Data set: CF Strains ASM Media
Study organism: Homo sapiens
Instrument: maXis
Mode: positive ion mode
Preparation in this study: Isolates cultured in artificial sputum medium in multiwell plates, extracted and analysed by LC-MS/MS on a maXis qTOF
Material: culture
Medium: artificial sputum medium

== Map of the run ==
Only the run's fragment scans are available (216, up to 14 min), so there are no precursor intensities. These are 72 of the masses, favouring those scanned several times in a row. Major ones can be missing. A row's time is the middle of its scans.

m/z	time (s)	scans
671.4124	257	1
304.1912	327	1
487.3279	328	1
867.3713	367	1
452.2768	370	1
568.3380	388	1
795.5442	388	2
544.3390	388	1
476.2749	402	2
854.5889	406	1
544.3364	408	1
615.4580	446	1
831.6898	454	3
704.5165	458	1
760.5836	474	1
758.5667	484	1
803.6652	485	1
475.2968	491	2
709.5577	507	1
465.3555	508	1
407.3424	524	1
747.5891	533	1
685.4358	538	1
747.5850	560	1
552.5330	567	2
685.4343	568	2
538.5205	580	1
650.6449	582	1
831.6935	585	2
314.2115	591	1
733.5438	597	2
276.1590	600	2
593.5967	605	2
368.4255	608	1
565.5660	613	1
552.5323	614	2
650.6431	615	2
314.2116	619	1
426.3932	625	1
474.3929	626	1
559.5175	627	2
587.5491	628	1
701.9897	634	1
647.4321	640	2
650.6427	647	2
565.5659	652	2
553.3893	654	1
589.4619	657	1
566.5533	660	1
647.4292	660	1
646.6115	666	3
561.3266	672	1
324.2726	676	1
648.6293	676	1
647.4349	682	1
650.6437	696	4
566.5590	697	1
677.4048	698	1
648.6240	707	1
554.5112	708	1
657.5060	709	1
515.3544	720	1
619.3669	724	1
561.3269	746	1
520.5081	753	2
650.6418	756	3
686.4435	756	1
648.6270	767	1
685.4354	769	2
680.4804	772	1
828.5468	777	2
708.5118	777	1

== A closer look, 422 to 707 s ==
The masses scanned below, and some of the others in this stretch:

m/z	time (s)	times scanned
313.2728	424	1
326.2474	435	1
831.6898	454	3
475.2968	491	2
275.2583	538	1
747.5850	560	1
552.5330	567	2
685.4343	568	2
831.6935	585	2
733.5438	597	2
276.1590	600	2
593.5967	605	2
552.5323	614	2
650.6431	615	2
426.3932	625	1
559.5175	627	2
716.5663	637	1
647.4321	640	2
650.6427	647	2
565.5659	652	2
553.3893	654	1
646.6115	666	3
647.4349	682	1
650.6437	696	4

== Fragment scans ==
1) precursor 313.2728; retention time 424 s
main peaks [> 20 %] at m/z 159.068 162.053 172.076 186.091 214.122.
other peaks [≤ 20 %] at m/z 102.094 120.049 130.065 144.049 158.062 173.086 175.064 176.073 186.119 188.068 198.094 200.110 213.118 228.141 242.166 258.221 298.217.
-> Unassigned.

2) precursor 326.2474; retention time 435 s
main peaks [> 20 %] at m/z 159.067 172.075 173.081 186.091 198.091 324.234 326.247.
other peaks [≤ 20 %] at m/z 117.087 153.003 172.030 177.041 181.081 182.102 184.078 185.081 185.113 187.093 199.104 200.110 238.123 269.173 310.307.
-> The ion is C22H32NO+. This scan alone may not settle the call. Estimated probability 0.94.
Chance of each structure for C22H31NO [M+H]+: 0.05 2-[(Z)-dodec-7-enyl]-1-methylquinolin-4-one, CCCCC=CCCCCCCc1cc(=O)c2ccccc2n1C | 0.05 2-[(Z)-dodec-5-enyl]-1-methylquinolin-4-one, CCCCCCC=CCCCCc1cc(=O)c2ccccc2n1C | 0.04 3-[(E)-dodec-1-enyl]-2-methyl-1H-quinolin-4-one, CCCCCCCCCCC=Cc1c(C)[nH]c2ccccc2c1=O | 0.03 2-[(Z)-dodec-3-enyl]-1-methylquinolin-4-one, CCCCCCCCC=CCCc1cc(=O)c2ccccc2n1C | 0.83 something else
Peaks: 172.075 C11H10NO+ | 186.091 C12H12NO+ | 198.091 C13H12NO+ | 326.247 C22H32NO+ (precursor)

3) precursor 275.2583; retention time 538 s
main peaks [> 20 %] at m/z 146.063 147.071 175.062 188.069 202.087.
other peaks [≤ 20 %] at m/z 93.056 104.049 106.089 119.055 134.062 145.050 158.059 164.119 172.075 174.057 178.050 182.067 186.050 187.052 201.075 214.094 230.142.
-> Tentative composition C16H35O3+. This ion alone may not settle the call. Some main peaks are unassigned, so the spectrum may be mixed.

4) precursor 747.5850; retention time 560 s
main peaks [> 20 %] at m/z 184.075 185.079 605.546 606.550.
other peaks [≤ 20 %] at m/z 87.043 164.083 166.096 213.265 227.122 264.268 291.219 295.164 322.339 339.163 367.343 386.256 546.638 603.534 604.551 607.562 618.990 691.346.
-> Small ions: 87.043 C4H7O2+.

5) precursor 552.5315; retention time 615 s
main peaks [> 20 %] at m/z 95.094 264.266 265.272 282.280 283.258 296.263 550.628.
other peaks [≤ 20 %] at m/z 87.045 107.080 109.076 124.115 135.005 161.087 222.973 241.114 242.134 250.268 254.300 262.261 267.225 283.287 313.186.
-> Tentative composition C35H70NO3+. Some main peaks are unassigned, so the spectrum may be mixed.

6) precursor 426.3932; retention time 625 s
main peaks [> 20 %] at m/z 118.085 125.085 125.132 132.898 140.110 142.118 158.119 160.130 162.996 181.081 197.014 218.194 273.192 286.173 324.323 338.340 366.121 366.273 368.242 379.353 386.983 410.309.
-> Small ions: 125.132 C9H17+, 118.085 C5H12NO2+.

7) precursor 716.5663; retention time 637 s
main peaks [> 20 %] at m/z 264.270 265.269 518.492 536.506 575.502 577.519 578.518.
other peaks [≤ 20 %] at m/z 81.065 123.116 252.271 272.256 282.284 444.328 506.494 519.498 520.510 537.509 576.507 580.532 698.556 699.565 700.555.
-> Likely formula C40H77NO9 ([M+H]+, ion C40H78NO9+). Estimated probability 0.99.
Peaks: 123.116 C9H15+ | 264.270 C18H34N+ | 506.494 C33H64NO2+ | 518.492 C34H64NO2+ | 520.510 C34H66NO2+ | 536.506 C34H66NO3+ | 575.502 C37H67O4+ | 577.519 C37H69O4+ | 578.518 C36H68NO4+ | 580.532 C36H70NO4+ | 698.556 C40H76NO8+ (H2O lost)

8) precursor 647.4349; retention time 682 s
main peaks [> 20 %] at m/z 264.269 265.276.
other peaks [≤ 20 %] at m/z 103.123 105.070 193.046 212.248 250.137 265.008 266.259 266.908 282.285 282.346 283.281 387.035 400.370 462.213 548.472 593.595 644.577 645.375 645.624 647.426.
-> Small ions: 105.070 C8H9+, 103.123 C5H15N2+.

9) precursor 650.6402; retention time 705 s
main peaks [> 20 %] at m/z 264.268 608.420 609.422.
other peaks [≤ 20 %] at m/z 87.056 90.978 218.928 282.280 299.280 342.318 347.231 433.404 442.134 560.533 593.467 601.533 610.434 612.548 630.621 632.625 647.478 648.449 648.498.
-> Tentative composition C42H84NO3+. This scan alone may not settle the call. Some main peaks are unassigned, so the spectrum may be mixed.

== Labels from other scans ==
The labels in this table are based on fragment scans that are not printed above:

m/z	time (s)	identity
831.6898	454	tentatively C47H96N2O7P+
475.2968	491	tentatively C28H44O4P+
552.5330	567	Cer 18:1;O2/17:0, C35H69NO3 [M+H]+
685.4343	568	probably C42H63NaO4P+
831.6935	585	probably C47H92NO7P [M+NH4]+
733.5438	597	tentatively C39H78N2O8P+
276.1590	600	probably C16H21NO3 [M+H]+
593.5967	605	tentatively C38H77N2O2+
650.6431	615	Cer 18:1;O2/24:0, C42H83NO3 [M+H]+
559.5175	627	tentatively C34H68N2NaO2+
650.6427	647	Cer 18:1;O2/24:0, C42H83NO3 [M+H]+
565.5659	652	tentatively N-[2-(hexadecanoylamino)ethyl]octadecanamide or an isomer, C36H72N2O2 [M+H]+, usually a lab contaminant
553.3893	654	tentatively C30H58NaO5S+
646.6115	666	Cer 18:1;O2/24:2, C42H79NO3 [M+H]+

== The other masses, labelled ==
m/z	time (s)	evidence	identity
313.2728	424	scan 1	unknown
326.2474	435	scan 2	probably C22H32NO+
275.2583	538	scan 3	tentatively C16H35O3+ (the spectrum may be mixed)
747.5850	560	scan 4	unknown
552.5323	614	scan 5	tentatively C35H70NO3+ (the spectrum may be mixed)
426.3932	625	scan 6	unknown
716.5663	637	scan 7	probably C40H77NO9 [M+H]+
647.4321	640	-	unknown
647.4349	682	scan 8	unknown
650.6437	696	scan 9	tentatively C42H84NO3+ (the spectrum may be mixed)